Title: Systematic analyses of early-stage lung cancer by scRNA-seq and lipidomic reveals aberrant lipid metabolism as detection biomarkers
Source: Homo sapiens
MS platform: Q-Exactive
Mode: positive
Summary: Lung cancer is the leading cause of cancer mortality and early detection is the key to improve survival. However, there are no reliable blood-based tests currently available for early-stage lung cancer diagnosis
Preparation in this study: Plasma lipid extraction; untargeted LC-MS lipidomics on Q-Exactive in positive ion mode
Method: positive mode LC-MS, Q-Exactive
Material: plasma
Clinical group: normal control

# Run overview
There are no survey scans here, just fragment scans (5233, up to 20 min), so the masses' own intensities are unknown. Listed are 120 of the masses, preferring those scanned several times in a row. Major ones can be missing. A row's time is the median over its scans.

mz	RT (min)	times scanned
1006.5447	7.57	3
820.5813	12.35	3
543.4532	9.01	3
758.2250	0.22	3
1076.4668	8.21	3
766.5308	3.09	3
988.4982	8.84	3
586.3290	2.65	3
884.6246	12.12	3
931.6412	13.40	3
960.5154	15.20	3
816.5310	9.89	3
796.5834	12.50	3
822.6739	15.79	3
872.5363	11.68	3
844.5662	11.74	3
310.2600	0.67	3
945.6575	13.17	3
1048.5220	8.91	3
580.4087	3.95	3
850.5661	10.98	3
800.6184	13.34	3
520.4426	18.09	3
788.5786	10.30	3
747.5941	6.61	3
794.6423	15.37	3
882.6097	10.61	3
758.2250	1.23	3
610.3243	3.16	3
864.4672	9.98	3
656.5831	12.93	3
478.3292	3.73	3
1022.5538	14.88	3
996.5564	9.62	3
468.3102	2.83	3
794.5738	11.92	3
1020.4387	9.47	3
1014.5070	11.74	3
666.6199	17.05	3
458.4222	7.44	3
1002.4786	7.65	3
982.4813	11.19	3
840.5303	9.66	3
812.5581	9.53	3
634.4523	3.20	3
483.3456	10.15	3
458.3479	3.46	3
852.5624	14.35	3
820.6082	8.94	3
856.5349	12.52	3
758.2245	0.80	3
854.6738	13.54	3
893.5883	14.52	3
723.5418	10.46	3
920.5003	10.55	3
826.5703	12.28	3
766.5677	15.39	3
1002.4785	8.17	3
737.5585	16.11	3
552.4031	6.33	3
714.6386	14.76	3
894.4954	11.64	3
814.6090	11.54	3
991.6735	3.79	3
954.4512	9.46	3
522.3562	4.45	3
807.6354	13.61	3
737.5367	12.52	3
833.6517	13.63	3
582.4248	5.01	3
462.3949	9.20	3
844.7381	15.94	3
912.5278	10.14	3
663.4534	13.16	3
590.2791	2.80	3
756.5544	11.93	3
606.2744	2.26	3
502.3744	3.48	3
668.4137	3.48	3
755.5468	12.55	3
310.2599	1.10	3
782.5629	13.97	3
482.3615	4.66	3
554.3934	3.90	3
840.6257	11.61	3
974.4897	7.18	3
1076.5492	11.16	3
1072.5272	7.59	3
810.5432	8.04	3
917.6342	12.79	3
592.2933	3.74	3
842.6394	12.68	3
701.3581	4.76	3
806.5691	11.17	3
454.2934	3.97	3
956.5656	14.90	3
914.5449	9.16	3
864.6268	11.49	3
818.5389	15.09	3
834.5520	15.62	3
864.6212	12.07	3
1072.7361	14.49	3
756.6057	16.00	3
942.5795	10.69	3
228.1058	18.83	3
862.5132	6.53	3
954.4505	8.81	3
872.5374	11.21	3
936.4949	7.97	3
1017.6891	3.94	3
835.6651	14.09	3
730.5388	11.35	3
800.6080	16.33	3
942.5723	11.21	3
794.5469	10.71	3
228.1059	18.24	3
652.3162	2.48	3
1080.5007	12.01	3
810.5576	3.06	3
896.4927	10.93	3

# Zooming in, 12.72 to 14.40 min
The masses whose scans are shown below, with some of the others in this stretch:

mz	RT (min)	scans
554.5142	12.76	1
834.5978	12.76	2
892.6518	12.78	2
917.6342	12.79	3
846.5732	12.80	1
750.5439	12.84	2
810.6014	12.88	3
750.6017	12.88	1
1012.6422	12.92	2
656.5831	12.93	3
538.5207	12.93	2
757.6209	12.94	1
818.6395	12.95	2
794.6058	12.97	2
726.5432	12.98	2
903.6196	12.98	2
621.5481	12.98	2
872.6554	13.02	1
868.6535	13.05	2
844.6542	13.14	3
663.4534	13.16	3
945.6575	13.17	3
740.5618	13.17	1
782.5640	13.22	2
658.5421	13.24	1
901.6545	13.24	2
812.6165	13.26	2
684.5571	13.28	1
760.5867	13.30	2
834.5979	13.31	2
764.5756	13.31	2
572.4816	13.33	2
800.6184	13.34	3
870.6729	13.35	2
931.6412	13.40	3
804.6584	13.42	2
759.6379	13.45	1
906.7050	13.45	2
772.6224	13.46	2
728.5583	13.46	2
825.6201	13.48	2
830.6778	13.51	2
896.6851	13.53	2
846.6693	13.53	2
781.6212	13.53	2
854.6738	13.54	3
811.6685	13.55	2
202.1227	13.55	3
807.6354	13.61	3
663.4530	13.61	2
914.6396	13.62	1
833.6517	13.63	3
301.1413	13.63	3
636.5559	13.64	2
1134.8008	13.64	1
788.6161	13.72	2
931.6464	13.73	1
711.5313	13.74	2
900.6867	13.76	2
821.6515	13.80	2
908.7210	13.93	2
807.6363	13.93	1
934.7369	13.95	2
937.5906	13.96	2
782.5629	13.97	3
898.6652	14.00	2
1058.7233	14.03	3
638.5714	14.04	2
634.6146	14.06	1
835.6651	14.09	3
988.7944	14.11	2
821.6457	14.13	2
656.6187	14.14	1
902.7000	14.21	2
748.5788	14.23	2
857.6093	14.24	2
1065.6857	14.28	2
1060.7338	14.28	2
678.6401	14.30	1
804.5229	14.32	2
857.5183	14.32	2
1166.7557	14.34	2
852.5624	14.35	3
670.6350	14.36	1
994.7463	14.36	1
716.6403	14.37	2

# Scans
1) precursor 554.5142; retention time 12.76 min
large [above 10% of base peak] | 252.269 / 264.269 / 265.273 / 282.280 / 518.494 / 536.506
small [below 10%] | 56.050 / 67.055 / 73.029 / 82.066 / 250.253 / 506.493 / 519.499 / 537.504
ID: Likely formula C34H67NO4 ([M+H]+, ion C34H68NO4+).
Assigned peaks: m/z 56.050 C3H6N+; m/z 67.055 C5H7+; m/z 73.029 C3H5O2+; m/z 82.066 C5H8N+; m/z 250.253 C17H32N+; m/z 252.269 C17H34N+; m/z 264.269 C18H34N+; m/z 282.280 C18H36NO+; m/z 506.493 C33H64NO2+ (loss of CH4O2); m/z 518.494 C34H64NO2+ (loss of 2 H2O); m/z 536.506 C34H66NO3+ (loss of H2O)

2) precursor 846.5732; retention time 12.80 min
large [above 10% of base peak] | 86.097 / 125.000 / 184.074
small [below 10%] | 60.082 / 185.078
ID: Tentatively the lipid PC 40:8;O (C48H80NO9P, [M+H]+). A better scan would help confirm this.
Assigned peaks: m/z 86.097 C5H12N+; m/z 125.000 C2H6O4P+

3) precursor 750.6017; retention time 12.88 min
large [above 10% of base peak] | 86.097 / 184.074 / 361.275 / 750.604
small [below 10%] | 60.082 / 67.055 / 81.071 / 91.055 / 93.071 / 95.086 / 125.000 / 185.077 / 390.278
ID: Formula candidates: C41H85NO8P+, score 0.56. If right, neutral C41H84NO8P, [M+H]+. Assuming C41H85NO8P+: fragment formulas: 390.278 C20H41NO4P+, 361.275 C23H37O3+, 125.000 C2H6O4P+, 86.097 C5H12N+, 67.055 C5H7+. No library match.

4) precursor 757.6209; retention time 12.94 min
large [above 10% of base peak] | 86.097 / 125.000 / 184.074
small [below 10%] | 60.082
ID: Lipid: SM 38:2;O2 (C43H85N2O6P, [M+H]+).
Assigned peaks: m/z 86.097 C5H12N+

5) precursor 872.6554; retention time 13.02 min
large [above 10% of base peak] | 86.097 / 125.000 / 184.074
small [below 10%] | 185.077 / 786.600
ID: Level 3: PC O-44:8 | C52H90NO7P | [M+H]+. Sum composition; the individual chains are not resolved.
Assigned peaks: m/z 86.097 C5H12N+; m/z 125.000 C2H6O4P+; m/z 786.600 C51H81NO3P+

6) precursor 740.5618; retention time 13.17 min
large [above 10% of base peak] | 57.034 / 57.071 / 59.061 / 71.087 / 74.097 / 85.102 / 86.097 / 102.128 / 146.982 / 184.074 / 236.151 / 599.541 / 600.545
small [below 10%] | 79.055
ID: Best ion formula, uncertain: C42H79NO7P+. A better scan would help confirm this.
Assigned peaks: m/z 57.034 C3H5O+; m/z 57.071 C4H9+; m/z 71.087 C5H11+; m/z 74.097 C4H12N+; m/z 79.055 C6H7+; m/z 85.102 C6H13+; m/z 86.097 C5H12N+; m/z 102.128 C6H16N+; m/z 599.541 C40H71O3+ (loss of C2H8NO4P)

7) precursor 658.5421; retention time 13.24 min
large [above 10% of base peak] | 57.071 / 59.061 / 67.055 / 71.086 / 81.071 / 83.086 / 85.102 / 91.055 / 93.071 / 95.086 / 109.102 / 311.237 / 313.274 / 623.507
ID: The fragments point to diacylglycerol: DG 16:0_22:6, C41H68O5, [M+NH4]+. Chain lengths come from the fragments; sn-positions and double-bond positions are open.
Assigned peaks: m/z 57.071 C4H9+; m/z 67.055 C5H7+; m/z 71.086 C5H11+; m/z 81.071 C6H9+; m/z 83.086 C6H11+; m/z 85.102 C6H13+; m/z 91.055 C7H7+; m/z 93.071 C7H9+; m/z 95.086 C7H11+; m/z 109.102 C8H13+; m/z 311.237 C22H31O+; m/z 313.274 C19H37O3+; m/z 623.507 C41H67O4+ (loss of H2O + NH3)

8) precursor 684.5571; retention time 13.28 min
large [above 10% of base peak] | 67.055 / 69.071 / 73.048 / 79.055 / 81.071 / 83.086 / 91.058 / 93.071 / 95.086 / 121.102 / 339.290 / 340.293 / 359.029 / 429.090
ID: [M+NH4]+ of DG 18:1_22:6, C43H70O5 (rule-based lipid annotation).
Assigned peaks: m/z 67.055 C5H7+; m/z 69.071 C5H9+; m/z 79.055 C6H7+; m/z 81.071 C6H9+; m/z 83.086 C6H11+; m/z 93.071 C7H9+; m/z 95.086 C7H11+; m/z 121.102 C9H13+; m/z 339.290 C21H39O3+

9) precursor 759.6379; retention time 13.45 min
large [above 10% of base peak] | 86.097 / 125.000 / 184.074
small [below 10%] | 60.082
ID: Lipid: SM 38:1;O2 (C43H87N2O6P, [M+H]+).
Assigned peaks: m/z 86.097 C5H12N+

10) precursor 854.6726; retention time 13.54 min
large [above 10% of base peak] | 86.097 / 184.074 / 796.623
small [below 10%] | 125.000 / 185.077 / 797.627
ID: Best ion formula, uncertain: C49H93NO8P+.
Assigned peaks: m/z 86.097 C5H12N+; m/z 125.000 C2H6O4P+; m/z 796.623 C46H87NO7P+ (loss of C3H6O)

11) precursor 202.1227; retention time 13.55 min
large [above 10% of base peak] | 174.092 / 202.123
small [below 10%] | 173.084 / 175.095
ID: [M+H]+ of C13H15NO; best candidate, uncertain: 6-ethoxy-2,4-dimethylquinoline, CCOc1ccc2nc(C)cc(C)c2c1.
Ranked candidates for C13H15NO [M+H]+: 0.67 6-ethoxy-2,4-dimethylquinoline, CCOc1ccc2nc(C)cc(C)c2c1; 0.33 not listed
Assigned peaks: m/z 174.092 C11H12NO+ (loss of C2H4); m/z 202.123 precursor

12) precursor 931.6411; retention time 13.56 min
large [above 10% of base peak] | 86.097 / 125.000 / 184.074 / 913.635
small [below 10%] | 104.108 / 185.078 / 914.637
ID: Mass differences fit H2O to 913.635. Fragments with one fitting formula: 104.108 C5H14NO+, 86.097 C5H12N+. No formula scored well. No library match.

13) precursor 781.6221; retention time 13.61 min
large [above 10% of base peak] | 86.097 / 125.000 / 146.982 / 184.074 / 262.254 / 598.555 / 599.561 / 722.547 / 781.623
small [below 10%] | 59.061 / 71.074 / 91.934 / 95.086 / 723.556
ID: Comes out with scan 9, and together they fit one molecule, C43H87N2O6P, as [M+H]+ there and [M+Na]+ here. The ion is then C43H87N2NaO6P+.
Assigned peaks: m/z 59.061 C2H7N2+; m/z 86.097 C5H12N+; m/z 95.086 C7H11+; m/z 722.547 C40H78NNaO6P+ (loss of C3H9N); m/z 781.623 precursor

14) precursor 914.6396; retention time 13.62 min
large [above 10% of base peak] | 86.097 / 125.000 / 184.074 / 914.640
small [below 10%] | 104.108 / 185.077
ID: Fragments with one fitting formula: 104.108 C5H14NO+, 86.097 C5H12N+. No formula scored well. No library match.

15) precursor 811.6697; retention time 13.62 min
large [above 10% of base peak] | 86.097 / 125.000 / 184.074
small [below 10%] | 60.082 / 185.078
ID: sphingomyelin; SM 42:3;O2; C47H91N2O6P; [M+H]+. Sum composition; the individual chains are not resolved.
Assigned peaks: m/z 86.097 C5H12N+

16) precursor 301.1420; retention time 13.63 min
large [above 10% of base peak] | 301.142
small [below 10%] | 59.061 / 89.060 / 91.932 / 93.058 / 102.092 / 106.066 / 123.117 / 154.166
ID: Fragments with one fitting formula: 106.066 C7H8N+, 89.060 C4H9O2+, 59.061 C2H7N2+. Commonly read as 89.060 (polyethylene glycol unit), though other structures fit. No formula scored well. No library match.

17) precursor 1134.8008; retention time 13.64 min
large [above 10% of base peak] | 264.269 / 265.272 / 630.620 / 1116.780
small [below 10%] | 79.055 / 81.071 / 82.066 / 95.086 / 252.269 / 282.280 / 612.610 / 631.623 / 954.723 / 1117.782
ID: Likely formula C60H111NO18 ([M+H]+, ion C60H112NO18+). Class: Sphingolipids.
Assigned peaks: m/z 82.066 C5H8N+; m/z 95.086 C7H11+; m/z 252.269 C17H34N+; m/z 264.269 C18H34N+; m/z 282.280 C18H36NO+; m/z 630.620 C42H80NO2+; m/z 1116.780 C60H110NO17+ (loss of H2O)

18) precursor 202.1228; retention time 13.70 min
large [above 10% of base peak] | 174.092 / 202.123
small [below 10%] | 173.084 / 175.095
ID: [M+H]+ of C13H15NO; best candidate, uncertain: 6-ethoxy-2,4-dimethylquinoline, CCOc1ccc2nc(C)cc(C)c2c1. Class: Quinolines and derivatives.
Ranked candidates for C13H15NO [M+H]+: 0.67 6-ethoxy-2,4-dimethylquinoline, CCOc1ccc2nc(C)cc(C)c2c1; 0.33 not listed
Assigned peaks: m/z 174.092 C11H12NO+ (loss of C2H4); m/z 202.123 precursor

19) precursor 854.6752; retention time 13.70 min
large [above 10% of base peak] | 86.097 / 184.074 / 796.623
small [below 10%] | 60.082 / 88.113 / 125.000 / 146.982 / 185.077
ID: Fragments with one fitting formula: 88.113 C5H14N+, 86.097 C5H12N+. No formula scored well. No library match.

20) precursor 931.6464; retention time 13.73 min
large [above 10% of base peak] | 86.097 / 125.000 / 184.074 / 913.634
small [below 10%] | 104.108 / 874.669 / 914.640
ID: Fragments with one fitting formula: 104.108 C5H14NO+, 86.097 C5H12N+. No formula scored well. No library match.

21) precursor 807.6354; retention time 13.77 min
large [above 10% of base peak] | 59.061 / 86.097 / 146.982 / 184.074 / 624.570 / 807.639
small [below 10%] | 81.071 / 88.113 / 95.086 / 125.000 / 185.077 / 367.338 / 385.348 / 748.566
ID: Likely formula C45H89N2O6P ([M+Na]+, ion C45H89N2NaO6P+).
Assigned peaks: m/z 59.061 C2H7N2+; m/z 81.071 C6H9+; m/z 86.097 C5H12N+; m/z 88.113 C5H14N+; m/z 95.086 C7H11+; m/z 748.566 C42H80NNaO6P+ (loss of C3H9N); m/z 807.639 precursor

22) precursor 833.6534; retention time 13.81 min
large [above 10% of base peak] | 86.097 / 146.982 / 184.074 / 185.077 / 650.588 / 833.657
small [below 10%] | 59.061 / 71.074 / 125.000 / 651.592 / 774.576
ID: Elutes with scan 15, and together they fit one molecule, C47H91N2O6P, as [M+H]+ there and [M+Na]+ here. That would make the ion C47H91N2NaO6P+.
Assigned peaks: m/z 59.061 C2H7N2+; m/z 86.097 C5H12N+; m/z 774.576 C44H82NNaO6P+ (loss of C3H9N); m/z 833.657 precursor

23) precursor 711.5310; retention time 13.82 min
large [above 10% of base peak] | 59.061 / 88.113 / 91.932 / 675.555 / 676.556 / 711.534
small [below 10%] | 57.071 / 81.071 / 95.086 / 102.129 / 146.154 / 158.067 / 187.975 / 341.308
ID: Best ion formula, uncertain: C41H76O7P+. Another ion of the same compound would help confirm this. Much of the strong signal is not assigned to this ion.

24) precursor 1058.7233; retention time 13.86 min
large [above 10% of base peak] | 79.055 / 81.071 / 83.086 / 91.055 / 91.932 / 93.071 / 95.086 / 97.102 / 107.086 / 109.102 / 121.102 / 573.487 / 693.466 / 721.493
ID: Fragments with one fitting formula: 109.102 C8H13+, 107.086 C8H11+, 97.102 C7H13+, 95.086 C7H11+, 93.071 C7H9+, 91.055 C7H7+, 83.086 C6H11+, 81.071 C6H9+, 79.055 C6H7+. Commonly read as 91.055 (benzyl or tropylium), though other structures fit. No formula scored well. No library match.

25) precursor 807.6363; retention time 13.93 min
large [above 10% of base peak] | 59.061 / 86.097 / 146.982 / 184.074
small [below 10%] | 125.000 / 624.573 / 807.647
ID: Likely formula C45H89N2O6P ([M+Na]+, ion C45H89N2NaO6P+).
Assigned peaks: m/z 59.061 C2H7N2+; m/z 86.097 C5H12N+; m/z 807.647 precursor

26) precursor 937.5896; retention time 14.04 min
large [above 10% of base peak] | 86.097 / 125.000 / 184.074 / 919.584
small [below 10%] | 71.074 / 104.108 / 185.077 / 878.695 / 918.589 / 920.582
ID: Best ion formula, uncertain: C50H86N2O12P+. Class: Glycerophospholipids.
Assigned peaks: m/z 86.097 C5H12N+; m/z 104.108 C5H14NO+; m/z 919.584 C50H84N2O11P+ (loss of H2O)

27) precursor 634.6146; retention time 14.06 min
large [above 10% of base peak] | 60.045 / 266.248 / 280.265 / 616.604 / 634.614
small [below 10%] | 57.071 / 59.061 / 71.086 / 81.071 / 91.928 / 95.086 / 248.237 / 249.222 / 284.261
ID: C41H80NO3+ fits the precursor's mass; [M+H]+ of C41H79NO3. Structure not assigned.
Assigned peaks: m/z 57.071 C4H9+; m/z 60.045 C2H6NO+; m/z 71.086 C5H11+; m/z 81.071 C6H9+; m/z 95.086 C7H11+; m/z 248.237 C17H30N+; m/z 249.222 C17H29O+; m/z 266.248 C17H32NO+; m/z 280.265 C18H34NO+; m/z 284.261 C17H34NO2+; m/z 616.604 C41H78NO2+ (loss of H2O); m/z 634.614 precursor

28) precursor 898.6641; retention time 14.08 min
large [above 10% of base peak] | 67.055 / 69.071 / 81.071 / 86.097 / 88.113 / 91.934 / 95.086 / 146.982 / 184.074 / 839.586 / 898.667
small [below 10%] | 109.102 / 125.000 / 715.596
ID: Best ion formula, uncertain: C52H94NNaO7P+. Another ion of the same compound would help confirm this.
Assigned peaks: m/z 67.055 C5H7+; m/z 69.071 C5H9+; m/z 81.071 C6H9+; m/z 86.097 C5H12N+; m/z 88.113 C5H14N+; m/z 95.086 C7H11+; m/z 109.102 C8H13+; m/z 146.982 C2H5NaO4P+; m/z 898.667 precursor

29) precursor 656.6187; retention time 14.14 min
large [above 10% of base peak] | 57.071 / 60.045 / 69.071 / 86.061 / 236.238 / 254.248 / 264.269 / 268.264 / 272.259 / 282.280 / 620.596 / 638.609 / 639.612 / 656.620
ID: Tentatively the lipid Cer 40:0;O4 (C40H81NO5, [M+H]+).
Assigned peaks: m/z 57.071 C4H9+; m/z 60.045 C2H6NO+; m/z 69.071 C5H9+; m/z 86.061 C4H8NO+; m/z 236.238 C16H30N+; m/z 254.248 C16H32NO+; m/z 264.269 C18H34N+; m/z 268.264 C17H34NO+; m/z 272.259 C16H34NO2+; m/z 282.280 C18H36NO+; m/z 638.609 C40H80NO4+ (loss of H2O); m/z 656.620 precursor

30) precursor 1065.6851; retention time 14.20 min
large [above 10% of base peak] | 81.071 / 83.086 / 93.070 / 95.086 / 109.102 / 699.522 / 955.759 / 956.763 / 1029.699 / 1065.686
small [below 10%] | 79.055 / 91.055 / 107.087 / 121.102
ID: Fragments with one fitting formula: 109.102 C8H13+, 107.087 C8H11+, 95.086 C7H11+, 93.070 C7H9+, 91.055 C7H7+, 83.086 C6H11+, 81.071 C6H9+, 79.055 C6H7+. Commonly read as 91.055 (benzyl or tropylium), though other structures fit. No formula scored well. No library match.

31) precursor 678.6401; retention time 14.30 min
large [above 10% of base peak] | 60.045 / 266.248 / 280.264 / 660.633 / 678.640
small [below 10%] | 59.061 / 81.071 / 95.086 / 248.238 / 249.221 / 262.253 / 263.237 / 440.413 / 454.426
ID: Tentatively the lipid Cer 43:2;O3 (C43H83NO4, [M+H]+).
Assigned peaks: m/z 60.045 C2H6NO+; m/z 81.071 C6H9+; m/z 95.086 C7H11+; m/z 248.238 C17H30N+; m/z 249.221 C17H29O+; m/z 262.253 C18H32N+; m/z 263.237 C18H31O+; m/z 266.248 C17H32NO+; m/z 280.264 C18H34NO+; m/z 440.413 C27H54NO3+; m/z 454.426 C28H56NO3+; m/z 660.633 C43H82NO3+ (loss of H2O); m/z 678.640 precursor

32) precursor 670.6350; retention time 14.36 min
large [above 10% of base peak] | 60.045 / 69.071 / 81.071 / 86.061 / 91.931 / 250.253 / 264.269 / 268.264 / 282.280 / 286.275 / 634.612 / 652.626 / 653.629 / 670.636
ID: Likely formula C41H83NO5 ([M+H]+, ion C41H84NO5+). Class: Sphingolipids.
Assigned peaks: m/z 60.045 C2H6NO+; m/z 69.071 C5H9+; m/z 81.071 C6H9+; m/z 86.061 C4H8NO+; m/z 250.253 C17H32N+; m/z 264.269 C18H34N+; m/z 268.264 C17H34NO+; m/z 282.280 C18H36NO+; m/z 286.275 C17H36NO2+; m/z 634.612 C41H80NO3+ (loss of 2 H2O); m/z 652.626 C41H82NO4+ (loss of H2O); m/z 670.636 precursor

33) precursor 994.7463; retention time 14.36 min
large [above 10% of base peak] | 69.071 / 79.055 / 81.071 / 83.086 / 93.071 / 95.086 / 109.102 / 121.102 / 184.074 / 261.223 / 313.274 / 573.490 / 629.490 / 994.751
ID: Fragments with one fitting formula: 121.102 C9H13+, 109.102 C8H13+, 95.086 C7H11+, 93.071 C7H9+, 83.086 C6H11+, 81.071 C6H9+, 79.055 C6H7+, 69.071 C5H9+. No formula scored well. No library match.

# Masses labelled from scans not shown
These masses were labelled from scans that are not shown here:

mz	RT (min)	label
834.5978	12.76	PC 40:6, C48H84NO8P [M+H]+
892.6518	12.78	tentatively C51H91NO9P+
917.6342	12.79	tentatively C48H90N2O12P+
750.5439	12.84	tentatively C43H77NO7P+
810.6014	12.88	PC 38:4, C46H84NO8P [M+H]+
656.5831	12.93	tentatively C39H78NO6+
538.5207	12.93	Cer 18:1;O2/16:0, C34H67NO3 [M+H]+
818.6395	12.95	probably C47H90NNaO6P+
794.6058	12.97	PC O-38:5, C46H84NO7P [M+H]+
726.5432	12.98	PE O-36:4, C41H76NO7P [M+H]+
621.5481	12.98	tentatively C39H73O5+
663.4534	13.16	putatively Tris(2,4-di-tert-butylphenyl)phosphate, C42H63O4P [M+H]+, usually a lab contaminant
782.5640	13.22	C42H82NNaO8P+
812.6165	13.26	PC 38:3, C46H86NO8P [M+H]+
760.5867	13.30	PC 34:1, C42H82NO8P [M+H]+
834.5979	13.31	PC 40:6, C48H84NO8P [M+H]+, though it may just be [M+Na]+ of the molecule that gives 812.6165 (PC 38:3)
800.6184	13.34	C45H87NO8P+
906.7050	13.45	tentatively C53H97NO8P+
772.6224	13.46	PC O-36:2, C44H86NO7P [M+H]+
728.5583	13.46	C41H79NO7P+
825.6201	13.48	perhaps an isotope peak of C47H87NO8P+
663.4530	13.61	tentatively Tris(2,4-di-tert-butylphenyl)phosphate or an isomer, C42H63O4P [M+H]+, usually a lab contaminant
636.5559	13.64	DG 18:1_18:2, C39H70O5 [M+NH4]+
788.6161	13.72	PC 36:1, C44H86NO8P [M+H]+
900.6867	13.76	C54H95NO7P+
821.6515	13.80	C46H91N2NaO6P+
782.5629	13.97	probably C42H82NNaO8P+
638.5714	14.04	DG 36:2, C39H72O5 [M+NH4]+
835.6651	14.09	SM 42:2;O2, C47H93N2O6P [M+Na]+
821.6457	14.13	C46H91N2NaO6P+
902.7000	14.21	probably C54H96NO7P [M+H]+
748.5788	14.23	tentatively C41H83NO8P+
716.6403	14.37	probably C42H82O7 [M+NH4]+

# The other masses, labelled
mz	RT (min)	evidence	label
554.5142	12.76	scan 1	probably C34H67NO4 [M+H]+
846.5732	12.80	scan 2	tentatively PC 40:8;O, C48H80NO9P [M+H]+
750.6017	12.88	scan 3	not assigned
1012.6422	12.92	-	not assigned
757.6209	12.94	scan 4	SM 38:2;O2, C43H85N2O6P [M+H]+
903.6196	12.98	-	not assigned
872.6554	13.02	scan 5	PC O-44:8, C52H90NO7P [M+H]+
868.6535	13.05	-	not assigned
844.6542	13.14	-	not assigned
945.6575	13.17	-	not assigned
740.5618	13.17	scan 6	tentatively C42H79NO7P+
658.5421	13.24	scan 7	DG 16:0_22:6, C41H68O5 [M+NH4]+
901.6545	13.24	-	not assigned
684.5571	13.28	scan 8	DG 18:1_22:6, C43H70O5 [M+NH4]+
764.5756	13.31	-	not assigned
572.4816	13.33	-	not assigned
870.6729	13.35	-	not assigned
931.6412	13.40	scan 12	not assigned
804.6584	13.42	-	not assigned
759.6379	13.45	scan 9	SM 38:1;O2, C43H87N2O6P [M+H]+
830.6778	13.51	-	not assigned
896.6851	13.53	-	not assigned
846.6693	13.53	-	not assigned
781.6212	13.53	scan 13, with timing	probably [M+Na]+ of the molecule that gives 759.6379 (SM 38:1;O2)
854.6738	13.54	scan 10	tentatively C49H93NO8P+
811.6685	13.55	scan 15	SM 42:3;O2, C47H91N2O6P [M+H]+
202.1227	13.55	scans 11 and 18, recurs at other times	tentatively 6-ethoxy-2,4-dimethylquinoline, C13H15NO [M+H]+ (perhaps background, or a peak's tail)
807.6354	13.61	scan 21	probably C45H89N2O6P [M+Na]+
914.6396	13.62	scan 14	not assigned
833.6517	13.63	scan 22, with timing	probably [M+Na]+ of the molecule that gives 811.6685 (SM 42:3;O2)
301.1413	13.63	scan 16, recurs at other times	not assigned (perhaps background, or a peak's tail)
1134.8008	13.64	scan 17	probably C60H111NO18 [M+H]+
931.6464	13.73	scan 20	not assigned
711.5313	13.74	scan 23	tentatively C41H76O7P+ (the spectrum may be mixed)
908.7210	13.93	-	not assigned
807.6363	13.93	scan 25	probably C45H89N2O6P [M+Na]+
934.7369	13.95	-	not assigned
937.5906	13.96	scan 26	tentatively C50H86N2O12P+
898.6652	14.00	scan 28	tentatively C52H94NNaO7P+
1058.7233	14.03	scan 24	not assigned
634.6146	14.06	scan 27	probably C41H79NO3 [M+H]+
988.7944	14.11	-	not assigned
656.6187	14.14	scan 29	tentatively Cer 40:0;O4, C40H81NO5 [M+H]+
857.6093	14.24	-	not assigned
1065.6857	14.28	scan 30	not assigned
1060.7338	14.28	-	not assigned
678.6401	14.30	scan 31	tentatively Cer 43:2;O3, C43H83NO4 [M+H]+
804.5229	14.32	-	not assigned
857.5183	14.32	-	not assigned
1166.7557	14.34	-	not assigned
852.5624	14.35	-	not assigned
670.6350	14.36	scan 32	probably C41H83NO5 [M+H]+
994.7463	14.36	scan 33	not assigned

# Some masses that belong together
- At 13.45 min, 2 masses probably come from one molecule, SM 38:1;O2 (C43H87N2O6P): 759.6379 [M+H]+ and 781.6212 [M+Na]+.
- At 13.55 min, 2 masses probably come from one molecule, SM 42:3;O2 (C47H91N2O6P): 811.6685 [M+H]+ and 833.6517 [M+Na]+.